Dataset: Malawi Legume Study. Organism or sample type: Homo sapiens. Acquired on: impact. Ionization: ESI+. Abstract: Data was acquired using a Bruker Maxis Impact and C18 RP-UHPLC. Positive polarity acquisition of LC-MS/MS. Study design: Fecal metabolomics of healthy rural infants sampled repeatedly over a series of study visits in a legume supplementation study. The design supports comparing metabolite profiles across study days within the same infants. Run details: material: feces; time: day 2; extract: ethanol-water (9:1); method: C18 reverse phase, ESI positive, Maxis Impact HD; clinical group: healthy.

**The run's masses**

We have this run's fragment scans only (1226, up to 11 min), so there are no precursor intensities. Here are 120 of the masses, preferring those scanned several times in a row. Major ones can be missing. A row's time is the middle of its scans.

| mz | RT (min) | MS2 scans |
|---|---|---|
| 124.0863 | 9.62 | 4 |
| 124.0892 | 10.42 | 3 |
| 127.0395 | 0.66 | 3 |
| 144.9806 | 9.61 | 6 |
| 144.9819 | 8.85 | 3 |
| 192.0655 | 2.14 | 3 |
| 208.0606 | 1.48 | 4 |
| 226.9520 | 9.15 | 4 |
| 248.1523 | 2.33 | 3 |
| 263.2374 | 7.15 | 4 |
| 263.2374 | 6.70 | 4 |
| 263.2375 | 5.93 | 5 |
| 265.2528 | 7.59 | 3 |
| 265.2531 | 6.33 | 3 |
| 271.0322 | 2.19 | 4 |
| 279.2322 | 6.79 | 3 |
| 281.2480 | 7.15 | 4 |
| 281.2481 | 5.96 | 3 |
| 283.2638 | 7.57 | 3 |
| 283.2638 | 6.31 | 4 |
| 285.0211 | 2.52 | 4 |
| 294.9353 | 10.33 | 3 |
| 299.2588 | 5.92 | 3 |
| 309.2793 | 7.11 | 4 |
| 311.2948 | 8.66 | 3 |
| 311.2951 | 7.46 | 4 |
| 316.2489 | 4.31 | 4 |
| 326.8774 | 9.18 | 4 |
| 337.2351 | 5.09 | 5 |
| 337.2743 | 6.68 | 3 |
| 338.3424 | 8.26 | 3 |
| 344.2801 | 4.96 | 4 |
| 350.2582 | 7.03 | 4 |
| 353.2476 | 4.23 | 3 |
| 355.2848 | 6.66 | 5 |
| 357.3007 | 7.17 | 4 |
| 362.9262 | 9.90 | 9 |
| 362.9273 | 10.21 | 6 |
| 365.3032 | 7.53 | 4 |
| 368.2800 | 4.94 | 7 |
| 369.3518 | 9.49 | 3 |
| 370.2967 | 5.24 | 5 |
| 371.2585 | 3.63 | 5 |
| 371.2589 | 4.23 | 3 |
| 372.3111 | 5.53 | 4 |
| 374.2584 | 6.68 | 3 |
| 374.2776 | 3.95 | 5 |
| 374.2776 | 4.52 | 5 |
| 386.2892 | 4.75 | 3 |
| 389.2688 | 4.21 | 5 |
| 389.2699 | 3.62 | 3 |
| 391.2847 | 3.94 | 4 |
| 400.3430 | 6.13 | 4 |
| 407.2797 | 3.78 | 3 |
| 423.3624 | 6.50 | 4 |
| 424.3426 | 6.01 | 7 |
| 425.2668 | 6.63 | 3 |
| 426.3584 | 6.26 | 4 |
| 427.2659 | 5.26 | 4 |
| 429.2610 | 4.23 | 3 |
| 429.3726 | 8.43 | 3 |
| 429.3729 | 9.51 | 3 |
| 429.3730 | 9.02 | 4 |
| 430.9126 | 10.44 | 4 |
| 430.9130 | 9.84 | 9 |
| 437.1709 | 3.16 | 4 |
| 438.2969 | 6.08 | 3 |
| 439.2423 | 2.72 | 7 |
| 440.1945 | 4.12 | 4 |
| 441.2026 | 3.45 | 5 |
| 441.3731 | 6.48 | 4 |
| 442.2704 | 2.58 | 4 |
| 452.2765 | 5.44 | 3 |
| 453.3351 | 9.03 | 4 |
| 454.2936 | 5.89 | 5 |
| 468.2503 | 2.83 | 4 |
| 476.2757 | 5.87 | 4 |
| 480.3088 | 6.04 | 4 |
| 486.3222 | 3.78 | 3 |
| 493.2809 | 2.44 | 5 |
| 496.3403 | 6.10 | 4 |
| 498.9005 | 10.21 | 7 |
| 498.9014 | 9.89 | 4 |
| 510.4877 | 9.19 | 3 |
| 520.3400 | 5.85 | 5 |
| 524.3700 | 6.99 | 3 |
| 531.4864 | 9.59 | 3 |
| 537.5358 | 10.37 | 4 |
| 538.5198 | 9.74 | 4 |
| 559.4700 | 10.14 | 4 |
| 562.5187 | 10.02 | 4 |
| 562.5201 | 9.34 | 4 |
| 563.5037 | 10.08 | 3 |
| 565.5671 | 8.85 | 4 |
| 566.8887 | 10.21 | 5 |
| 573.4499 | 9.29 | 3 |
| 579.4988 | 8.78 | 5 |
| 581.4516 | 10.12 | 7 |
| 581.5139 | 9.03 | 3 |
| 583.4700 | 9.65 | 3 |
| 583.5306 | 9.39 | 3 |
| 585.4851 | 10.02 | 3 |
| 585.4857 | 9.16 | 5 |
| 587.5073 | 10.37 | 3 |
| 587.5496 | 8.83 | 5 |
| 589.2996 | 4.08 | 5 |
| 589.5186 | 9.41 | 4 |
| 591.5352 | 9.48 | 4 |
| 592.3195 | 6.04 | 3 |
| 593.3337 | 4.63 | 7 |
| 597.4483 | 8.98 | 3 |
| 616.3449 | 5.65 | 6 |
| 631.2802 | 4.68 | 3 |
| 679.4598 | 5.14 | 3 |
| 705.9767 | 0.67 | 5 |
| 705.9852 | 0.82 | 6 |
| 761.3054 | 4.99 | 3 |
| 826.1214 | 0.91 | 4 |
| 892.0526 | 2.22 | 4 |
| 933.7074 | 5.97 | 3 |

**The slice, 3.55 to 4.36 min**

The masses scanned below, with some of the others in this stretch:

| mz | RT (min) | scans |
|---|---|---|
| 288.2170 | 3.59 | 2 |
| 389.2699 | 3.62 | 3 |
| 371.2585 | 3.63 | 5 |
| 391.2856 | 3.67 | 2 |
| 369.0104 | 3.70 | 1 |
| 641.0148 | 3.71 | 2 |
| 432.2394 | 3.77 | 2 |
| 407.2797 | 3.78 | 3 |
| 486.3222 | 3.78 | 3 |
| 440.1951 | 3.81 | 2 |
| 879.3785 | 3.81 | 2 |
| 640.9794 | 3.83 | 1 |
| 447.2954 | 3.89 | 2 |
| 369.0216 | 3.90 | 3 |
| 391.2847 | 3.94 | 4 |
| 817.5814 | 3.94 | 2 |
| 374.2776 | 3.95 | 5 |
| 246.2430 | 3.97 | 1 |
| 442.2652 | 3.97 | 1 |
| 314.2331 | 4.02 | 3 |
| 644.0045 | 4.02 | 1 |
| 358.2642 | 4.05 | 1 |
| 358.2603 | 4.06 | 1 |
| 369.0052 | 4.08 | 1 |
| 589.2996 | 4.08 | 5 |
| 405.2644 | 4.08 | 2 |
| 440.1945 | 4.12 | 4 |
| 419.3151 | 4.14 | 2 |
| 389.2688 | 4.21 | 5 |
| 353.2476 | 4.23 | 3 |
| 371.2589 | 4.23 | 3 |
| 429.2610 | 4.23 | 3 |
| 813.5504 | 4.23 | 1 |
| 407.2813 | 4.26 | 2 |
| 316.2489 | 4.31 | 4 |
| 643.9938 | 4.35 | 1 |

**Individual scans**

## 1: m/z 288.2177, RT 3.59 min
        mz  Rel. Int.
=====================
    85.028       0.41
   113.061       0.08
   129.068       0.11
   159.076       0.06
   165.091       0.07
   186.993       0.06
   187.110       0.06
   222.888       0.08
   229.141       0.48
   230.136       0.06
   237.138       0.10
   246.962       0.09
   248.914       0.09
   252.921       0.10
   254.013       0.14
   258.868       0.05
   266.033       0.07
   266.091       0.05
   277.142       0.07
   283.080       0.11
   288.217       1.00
Ion formula probably C15H30NO4+.

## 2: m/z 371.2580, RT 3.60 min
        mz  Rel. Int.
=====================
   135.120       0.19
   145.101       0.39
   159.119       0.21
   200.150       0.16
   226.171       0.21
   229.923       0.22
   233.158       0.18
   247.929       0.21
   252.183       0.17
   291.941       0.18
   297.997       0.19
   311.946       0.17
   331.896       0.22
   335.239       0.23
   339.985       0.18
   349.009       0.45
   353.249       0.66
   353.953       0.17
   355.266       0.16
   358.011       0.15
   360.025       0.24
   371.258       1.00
Ion formula probably C24H35O3+. Some main peaks are unassigned, so the spectrum may be mixed.

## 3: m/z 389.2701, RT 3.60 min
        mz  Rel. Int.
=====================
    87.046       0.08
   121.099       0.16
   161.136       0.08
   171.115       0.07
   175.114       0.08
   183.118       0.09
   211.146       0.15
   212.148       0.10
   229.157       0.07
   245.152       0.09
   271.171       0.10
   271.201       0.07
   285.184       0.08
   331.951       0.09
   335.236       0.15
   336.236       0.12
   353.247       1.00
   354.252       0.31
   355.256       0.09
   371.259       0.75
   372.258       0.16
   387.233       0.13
Likely formula C24H36O4 ([M+H]+, ion C24H37O4+).

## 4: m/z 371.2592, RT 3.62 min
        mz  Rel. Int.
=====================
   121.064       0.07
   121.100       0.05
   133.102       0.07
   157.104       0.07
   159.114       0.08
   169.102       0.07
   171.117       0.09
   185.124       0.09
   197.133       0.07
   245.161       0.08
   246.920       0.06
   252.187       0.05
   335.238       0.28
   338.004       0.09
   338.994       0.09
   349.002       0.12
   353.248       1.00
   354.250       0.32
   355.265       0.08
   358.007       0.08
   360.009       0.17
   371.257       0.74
Ion formula probably C24H35O3+. Estimated probability 0.80.
Fragment ions:
- 371.257: C24H35O3+ (precursor)
- 353.248: C24H33O2+ (loss of H2O)
- 171.117: C13H15+
- 121.100: C9H13+
- 121.064: C8H9O+

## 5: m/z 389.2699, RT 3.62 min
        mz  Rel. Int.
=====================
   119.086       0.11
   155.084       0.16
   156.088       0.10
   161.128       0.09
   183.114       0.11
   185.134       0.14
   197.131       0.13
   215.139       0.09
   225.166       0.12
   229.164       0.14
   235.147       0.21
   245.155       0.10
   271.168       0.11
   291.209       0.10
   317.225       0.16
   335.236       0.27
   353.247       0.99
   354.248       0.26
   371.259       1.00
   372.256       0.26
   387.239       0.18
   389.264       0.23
Ion formula C24H37O4+; adduct and structure open. Estimated probability 0.98. Class: Steroids and steroid derivatives. A better scan would help confirm this.
Possible structures (probability):
- 3,12-Diketocholanic acid, CC(CCC(=O)O)C1CCC2C3CCC4CC(=O)CCC4(C)C3CC(=O)C12C as [M+H]+, p=24%
- 7alpha-hydroxy-3-oxochol-4-en-24-oate, CC(CCC(=O)O)C1CCC2C3C(O)CC4=CC(=O)CCC4(C)C3CCC12C as [M+H]+, p=3%
- 3beta,7alpha,12alpha-Trihydroxychol-5-en-24-oic Acid, CC(CCC(=O)O)C1CCC2C3C(O)C=C4CC(O)CCC4(C)C3CC(O)C12C as [M+H-H2O]+, p=3%
- not listed, p=70%
Fragment ions:
- 389.264: C24H37O4+ (precursor)
- 371.259: C24H35O3+ (loss of H2O)
- 353.247: C24H33O2+ (loss of 2 H2O)
- 335.236: C24H31O+ (loss of 3 H2O)
- 317.225: C24H29+
- 271.168: C18H23O2+ (loss of C6H14O2)
- 197.131: C15H17+ (loss of C9H20O4)
- 119.086: C9H11+

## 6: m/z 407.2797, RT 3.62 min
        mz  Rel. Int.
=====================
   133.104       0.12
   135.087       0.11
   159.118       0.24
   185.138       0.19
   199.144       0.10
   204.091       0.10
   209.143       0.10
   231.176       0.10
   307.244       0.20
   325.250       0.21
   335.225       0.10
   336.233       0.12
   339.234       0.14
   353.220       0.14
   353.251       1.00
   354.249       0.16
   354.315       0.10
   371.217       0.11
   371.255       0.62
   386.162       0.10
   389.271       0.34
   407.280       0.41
Ion formula C24H39O5+; adduct and structure open.

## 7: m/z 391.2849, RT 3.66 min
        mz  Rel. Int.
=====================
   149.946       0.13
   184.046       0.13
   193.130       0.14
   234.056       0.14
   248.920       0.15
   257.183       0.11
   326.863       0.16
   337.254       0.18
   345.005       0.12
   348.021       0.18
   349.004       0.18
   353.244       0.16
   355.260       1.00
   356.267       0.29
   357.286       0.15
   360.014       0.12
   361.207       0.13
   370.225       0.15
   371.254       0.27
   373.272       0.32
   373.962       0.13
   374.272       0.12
Ion formula C24H39O4+; adduct and structure open. Some main peaks are unassigned, so the spectrum may be mixed.

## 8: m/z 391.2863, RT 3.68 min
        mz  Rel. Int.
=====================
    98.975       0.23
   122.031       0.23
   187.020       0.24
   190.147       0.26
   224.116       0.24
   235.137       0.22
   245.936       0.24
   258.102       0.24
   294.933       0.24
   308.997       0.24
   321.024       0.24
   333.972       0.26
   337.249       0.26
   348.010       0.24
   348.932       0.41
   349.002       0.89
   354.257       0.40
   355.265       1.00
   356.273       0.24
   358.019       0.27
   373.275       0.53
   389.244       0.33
Ion formula C24H39O4+; adduct and structure open. A better scan would help confirm this. Some main peaks are unassigned, so the spectrum may be mixed.

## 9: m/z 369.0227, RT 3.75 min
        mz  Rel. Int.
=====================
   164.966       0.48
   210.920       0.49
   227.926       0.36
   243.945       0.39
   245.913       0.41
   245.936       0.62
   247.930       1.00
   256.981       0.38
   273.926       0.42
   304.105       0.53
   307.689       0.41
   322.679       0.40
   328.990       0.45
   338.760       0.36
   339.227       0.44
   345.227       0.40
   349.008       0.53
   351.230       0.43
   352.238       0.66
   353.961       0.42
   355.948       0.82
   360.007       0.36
Reads as inorganic or metal-containing ion. Estimated probability 0.65.

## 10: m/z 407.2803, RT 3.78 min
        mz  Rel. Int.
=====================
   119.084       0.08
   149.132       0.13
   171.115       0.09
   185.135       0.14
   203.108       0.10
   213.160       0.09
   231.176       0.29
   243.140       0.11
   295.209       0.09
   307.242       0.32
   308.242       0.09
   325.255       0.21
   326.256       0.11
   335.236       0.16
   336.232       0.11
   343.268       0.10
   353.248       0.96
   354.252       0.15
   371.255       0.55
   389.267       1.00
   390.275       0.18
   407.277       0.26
Ion formula C24H39O5+; adduct and structure open. Estimated probability 0.98. Class: Steroids and steroid derivatives. A better scan would help confirm this.
Fragment ions:
- 407.277: C24H39O5+ (precursor)
- 390.275: C24H38O4+•
- 389.267: C24H37O4+ (loss of H2O)
- 353.248: C24H33O2+ (loss of 3 H2O)
- 335.236: C24H31O+
- 307.242: C23H31+
- 149.132: C11H17+

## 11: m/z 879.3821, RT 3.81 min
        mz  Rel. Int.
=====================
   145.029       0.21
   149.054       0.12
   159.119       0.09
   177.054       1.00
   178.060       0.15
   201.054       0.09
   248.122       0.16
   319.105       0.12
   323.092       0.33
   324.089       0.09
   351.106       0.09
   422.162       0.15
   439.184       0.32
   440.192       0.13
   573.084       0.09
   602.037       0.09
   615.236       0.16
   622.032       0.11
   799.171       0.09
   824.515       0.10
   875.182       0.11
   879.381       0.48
Ion formula probably C48H55N4O12+. A better scan would help confirm this. Estimated probability 0.72.
Fragment ions:
- 879.381: C48H55N4O12+ (precursor)
- 615.236: C39H35O7+
- 440.192: C21H30NO9+
- 439.184: C24H27N2O6+
- 351.106: C17H19O8+
- 319.105: C16H17NO6+•
- 201.054: C12H9O3+
- 177.054: C10H9O3+
- 145.029: C9H5O2+

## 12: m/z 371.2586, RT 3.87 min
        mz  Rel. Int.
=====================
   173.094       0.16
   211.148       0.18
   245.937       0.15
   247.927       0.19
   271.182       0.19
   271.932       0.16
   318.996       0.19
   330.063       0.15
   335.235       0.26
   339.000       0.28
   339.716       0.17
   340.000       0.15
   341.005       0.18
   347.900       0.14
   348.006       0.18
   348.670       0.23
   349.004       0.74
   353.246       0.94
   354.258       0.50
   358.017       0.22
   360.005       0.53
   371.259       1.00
Ion formula C24H35O3+; adduct and structure open. Some main peaks are unassigned, so the spectrum may be mixed.

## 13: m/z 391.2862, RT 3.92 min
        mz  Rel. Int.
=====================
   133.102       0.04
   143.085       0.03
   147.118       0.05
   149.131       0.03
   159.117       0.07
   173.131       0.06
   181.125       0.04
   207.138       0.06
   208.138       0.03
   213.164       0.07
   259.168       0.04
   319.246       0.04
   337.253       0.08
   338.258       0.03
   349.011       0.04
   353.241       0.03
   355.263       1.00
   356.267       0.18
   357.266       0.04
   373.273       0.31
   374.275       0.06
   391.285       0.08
Likely cholic acid, CC(CCC(=O)O)C1CCC2C3C(O)CC4CC(O)CCC4(C)C3CC(O)C12C or a close isomer (C24H40O5, [M+H-H2O]+). Estimated probability 0.76. Class: Steroids and steroid derivatives.
Possible structures (probability):
- cholic acid, CC(CCC(=O)O)C1CCC2C3C(O)CC4CC(O)CCC4(C)C3CC(O)C12C as [M+H-H2O]+, p=36%
- CC(CCC(=O)O)C1CCC2C3CCC4CC(O)CCC4(C)C34OC4CC12C as [M+H]+, p=4%
- 3beta-Hydroxy-11-oxo-5beta-cholan-24-oic Acid, CC(CCC(=O)O)C1CCC2C3CCC4CC(O)CCC4(C)C3C(=O)CC12C as [M+H]+, p=4%
- CC(CCC(=O)O)C1CCC2C3C(O)CC4CC(O)CCC4(C)C3C(O)CC12C as [M+H-H2O]+, p=4%
- 3alpha,12alpha,15alpha-Trihydroxy-5beta-cholan-24-oic Acid, CC(CCC(=O)O)C1CC(O)C2C3CCC4CC(O)CCC4(C)C3CC(O)C12C as [M+H-H2O]+, p=4%
- not listed, p=48%
Fragment ions:
- 391.285: C24H39O4+ (precursor)
- 373.273: C24H37O3+ (loss of H2O)
- 355.263: C24H35O2+ (loss of 2 H2O)
- 337.253: C24H33O+ (loss of 3 H2O)
- 259.168: C17H23O2+ (loss of C7H16O2)
- 213.164: C16H21+ (loss of C8H18O4)
- 207.138: C13H19O2+ (loss of C11H20O2)

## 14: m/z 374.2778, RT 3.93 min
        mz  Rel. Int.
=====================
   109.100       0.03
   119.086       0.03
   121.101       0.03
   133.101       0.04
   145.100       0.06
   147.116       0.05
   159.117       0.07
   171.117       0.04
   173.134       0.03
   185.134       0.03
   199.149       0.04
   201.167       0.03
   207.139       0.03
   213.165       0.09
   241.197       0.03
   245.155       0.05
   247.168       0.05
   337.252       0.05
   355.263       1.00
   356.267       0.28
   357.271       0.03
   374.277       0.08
Low-mass fragments fit 159.117 C12H15+, 147.116 C11H15+, 145.100 C11H13+. No confident formula. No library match.

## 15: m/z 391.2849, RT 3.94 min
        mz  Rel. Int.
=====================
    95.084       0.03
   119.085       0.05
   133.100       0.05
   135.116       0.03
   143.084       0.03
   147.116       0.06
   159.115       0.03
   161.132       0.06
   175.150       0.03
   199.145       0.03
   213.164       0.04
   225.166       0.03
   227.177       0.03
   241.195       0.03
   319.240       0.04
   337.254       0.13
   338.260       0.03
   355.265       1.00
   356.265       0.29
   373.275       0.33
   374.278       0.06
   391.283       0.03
Ion formula C24H39O4+; adduct and structure open. A better scan would help confirm this.

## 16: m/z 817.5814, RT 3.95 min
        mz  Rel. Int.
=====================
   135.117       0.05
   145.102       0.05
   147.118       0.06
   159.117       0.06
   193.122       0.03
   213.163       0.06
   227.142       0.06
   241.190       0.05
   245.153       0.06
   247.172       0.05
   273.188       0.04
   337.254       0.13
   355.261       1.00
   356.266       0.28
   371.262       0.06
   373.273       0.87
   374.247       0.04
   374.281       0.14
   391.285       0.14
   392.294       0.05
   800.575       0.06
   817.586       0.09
Comes out with scan 13, and the two masses fit one molecule, C24H40O5, as [M+H-H2O]+ there and [2M+H]+ here. That would make the ion C48H81O10+.
Fragment ions:
- 817.586: C48H81O10+ (precursor)
- 391.285: C24H39O4+
- 374.281: C24H38O3+•
- 373.273: C24H37O3+
- 355.261: C24H35O2+
- 245.153: C16H21O2+
- 227.142: C16H19O+
- 213.163: C16H21+
- 159.117: C12H15+
- 145.102: C11H13+
- 135.117: C10H15+

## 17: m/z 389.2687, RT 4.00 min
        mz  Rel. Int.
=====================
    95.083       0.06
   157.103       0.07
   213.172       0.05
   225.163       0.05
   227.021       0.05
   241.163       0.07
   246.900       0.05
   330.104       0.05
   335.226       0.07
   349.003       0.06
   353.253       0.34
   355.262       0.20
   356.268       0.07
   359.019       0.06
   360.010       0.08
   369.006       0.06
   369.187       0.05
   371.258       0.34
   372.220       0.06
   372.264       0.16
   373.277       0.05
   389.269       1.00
Ion formula C24H37O4+; adduct and structure open.

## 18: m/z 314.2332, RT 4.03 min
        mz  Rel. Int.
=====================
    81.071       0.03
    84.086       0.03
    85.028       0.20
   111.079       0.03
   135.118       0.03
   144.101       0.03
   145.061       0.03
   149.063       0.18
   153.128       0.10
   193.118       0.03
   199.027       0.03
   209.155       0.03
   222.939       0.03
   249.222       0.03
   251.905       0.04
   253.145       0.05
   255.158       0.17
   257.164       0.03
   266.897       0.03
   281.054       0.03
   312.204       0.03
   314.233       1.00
Fragments are those of a acylcarnitine. Mass fits CAR 10:1, C17H31NO4, as [M+H]+.
Fragment ions:
- 314.233: C17H32NO4+ (precursor)
- 255.158: C14H23O4+ (loss of C3H9N)
- 153.128: C10H17O+ (loss of C7H15NO3)
- 144.101: C7H14NO2+ (loss of C10H18O2)
- 85.028: C4H5O2+

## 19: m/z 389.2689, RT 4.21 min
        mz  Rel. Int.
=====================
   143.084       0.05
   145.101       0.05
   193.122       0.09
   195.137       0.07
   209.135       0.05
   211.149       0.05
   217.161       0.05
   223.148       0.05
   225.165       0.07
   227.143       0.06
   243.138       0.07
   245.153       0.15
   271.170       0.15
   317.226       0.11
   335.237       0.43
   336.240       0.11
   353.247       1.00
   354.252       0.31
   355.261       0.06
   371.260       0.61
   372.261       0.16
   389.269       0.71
Ion formula C24H37O4+; adduct and structure open. Estimated probability 1.00. Class: Steroids and steroid derivatives. May be an in-source fragment.
Fragment ions:
- 389.269: C24H37O4+ (precursor)
- 353.247: C24H33O2+ (loss of 2 H2O)
- 335.237: C24H31O+ (loss of 3 H2O)
- 317.226: C24H29+
- 271.170: C18H23O2+ (loss of C6H14O2)
- 245.153: C16H21O2+ (loss of C8H16O2)
- 243.138: C16H19O2+ (loss of C8H18O2)
- 227.143: C16H19O+ (loss of C8H18O3)
- 195.137: C12H19O2+ (loss of C12H18O2)
- 193.122: C12H17O2+ (loss of C12H20O2)
- 145.101: C11H13+
- 143.084: C11H11+

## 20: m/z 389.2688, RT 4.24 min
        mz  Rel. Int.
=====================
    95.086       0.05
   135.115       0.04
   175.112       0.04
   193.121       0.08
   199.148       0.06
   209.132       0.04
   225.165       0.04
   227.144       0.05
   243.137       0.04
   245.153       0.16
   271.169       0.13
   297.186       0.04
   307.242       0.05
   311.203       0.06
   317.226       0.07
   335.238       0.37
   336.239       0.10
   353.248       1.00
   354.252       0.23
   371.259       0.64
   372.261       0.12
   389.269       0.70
Ion formula C24H37O4+; adduct and structure open. Estimated probability 1.00. Class: Steroids and steroid derivatives. May be an in-source fragment.
Fragment ions:
- 389.269: C24H37O4+ (precursor)
- 371.259: C24H35O3+ (loss of H2O)
- 353.248: C24H33O2+ (loss of 2 H2O)
- 317.226: C24H29+
- 307.242: C23H31+
- 271.169: C18H23O2+ (loss of C6H14O2)
- 245.153: C16H21O2+ (loss of C8H16O2)
- 243.137: C16H19O2+ (loss of C8H18O2)
- 209.132: C16H17+
- 199.148: C15H19+ (loss of C9H18O4)

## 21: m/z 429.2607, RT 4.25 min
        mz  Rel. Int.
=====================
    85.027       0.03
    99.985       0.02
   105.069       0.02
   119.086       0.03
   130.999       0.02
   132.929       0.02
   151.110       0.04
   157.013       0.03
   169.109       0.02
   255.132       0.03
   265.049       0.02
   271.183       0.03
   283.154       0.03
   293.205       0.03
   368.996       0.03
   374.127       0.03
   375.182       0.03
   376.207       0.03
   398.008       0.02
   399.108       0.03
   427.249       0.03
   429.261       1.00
Ion formula probably C24H38NaO5+. A better scan would help confirm this.

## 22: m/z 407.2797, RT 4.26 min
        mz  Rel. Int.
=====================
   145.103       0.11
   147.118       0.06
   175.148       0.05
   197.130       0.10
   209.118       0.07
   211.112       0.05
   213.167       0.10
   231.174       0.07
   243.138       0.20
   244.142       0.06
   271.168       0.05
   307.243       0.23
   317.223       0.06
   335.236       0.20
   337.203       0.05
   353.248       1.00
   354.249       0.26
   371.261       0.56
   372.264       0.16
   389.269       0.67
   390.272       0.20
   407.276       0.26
Ion formula C24H39O5+; adduct and structure open. A better scan would help confirm this.

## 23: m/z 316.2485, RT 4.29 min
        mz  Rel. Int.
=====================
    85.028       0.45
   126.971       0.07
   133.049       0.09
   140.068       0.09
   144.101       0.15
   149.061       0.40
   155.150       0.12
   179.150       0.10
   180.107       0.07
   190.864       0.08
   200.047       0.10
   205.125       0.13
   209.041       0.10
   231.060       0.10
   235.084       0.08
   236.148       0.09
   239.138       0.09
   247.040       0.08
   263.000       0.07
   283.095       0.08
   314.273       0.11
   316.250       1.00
Low-mass fragments fit 133.049 C5H9O4+, 85.028 C4H5O2+. No confident formula. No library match.

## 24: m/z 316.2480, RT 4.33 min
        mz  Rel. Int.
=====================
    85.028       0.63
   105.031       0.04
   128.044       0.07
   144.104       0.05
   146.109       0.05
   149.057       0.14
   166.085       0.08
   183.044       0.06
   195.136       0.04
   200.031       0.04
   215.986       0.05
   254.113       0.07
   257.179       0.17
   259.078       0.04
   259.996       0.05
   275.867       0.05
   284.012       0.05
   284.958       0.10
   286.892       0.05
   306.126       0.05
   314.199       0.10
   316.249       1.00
Ion formula C17H34NO4+; adduct and structure open. Estimated probability 0.97. Class: Fatty Acyls.
Fragment ions:
- 316.249: C17H34NO4+ (precursor)
- 166.085: C9H12NO2+
- 85.028: C4H5O2+

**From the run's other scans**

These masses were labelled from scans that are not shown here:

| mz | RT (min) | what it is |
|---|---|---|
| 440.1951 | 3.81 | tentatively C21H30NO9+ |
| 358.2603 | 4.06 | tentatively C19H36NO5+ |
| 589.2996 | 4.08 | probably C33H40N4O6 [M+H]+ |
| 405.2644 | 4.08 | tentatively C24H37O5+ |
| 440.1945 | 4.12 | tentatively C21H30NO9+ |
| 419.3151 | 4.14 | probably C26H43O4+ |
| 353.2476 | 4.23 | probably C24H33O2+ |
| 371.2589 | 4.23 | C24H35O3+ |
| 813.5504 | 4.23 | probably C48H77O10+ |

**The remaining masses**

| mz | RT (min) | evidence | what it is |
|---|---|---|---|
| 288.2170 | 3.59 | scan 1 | tentatively C15H30NO4+ |
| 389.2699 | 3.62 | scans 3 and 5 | probably C24H36O4 [M+H]+ |
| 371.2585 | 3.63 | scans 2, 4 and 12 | tentatively C24H35O3+ (the spectrum may be mixed) |
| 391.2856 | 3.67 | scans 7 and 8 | probably C24H39O4+ (the spectrum may be mixed) |
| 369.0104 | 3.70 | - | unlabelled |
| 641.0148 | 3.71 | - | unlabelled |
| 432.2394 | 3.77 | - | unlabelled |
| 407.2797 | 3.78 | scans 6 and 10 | probably C24H39O5+ |
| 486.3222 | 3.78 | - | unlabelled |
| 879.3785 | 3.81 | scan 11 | tentatively C48H55N4O12+ |
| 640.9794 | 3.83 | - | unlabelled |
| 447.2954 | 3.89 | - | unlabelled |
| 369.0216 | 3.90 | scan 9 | probably an inorganic or metal-containing ion |
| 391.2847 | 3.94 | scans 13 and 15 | likely cholic acid or an isomer, C24H40O5 [M+H-H2O]+ |
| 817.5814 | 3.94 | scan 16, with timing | probably [2M+H]+ of the molecule that gives 391.2847 (likely cholic acid or an isomer) |
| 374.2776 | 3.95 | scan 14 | unlabelled |
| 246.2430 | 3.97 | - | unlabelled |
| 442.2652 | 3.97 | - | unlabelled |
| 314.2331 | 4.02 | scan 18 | CAR 10:1, C17H31NO4 [M+H]+ |
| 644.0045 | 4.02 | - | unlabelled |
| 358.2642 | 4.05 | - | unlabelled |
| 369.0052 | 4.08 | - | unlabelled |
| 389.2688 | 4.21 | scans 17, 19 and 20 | probably C24H37O4+ |
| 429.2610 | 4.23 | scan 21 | tentatively C24H38NaO5+ |
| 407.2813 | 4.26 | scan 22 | probably C24H39O5+ |
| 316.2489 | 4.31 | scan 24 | C17H34NO4+ |
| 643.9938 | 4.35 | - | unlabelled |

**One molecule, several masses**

- At 3.94 min, 2 masses probably come from one molecule, likely cholic acid or an isomer (C24H40O5): 391.2847 [M+H-H2O]+ and 817.5814 [2M+H]+.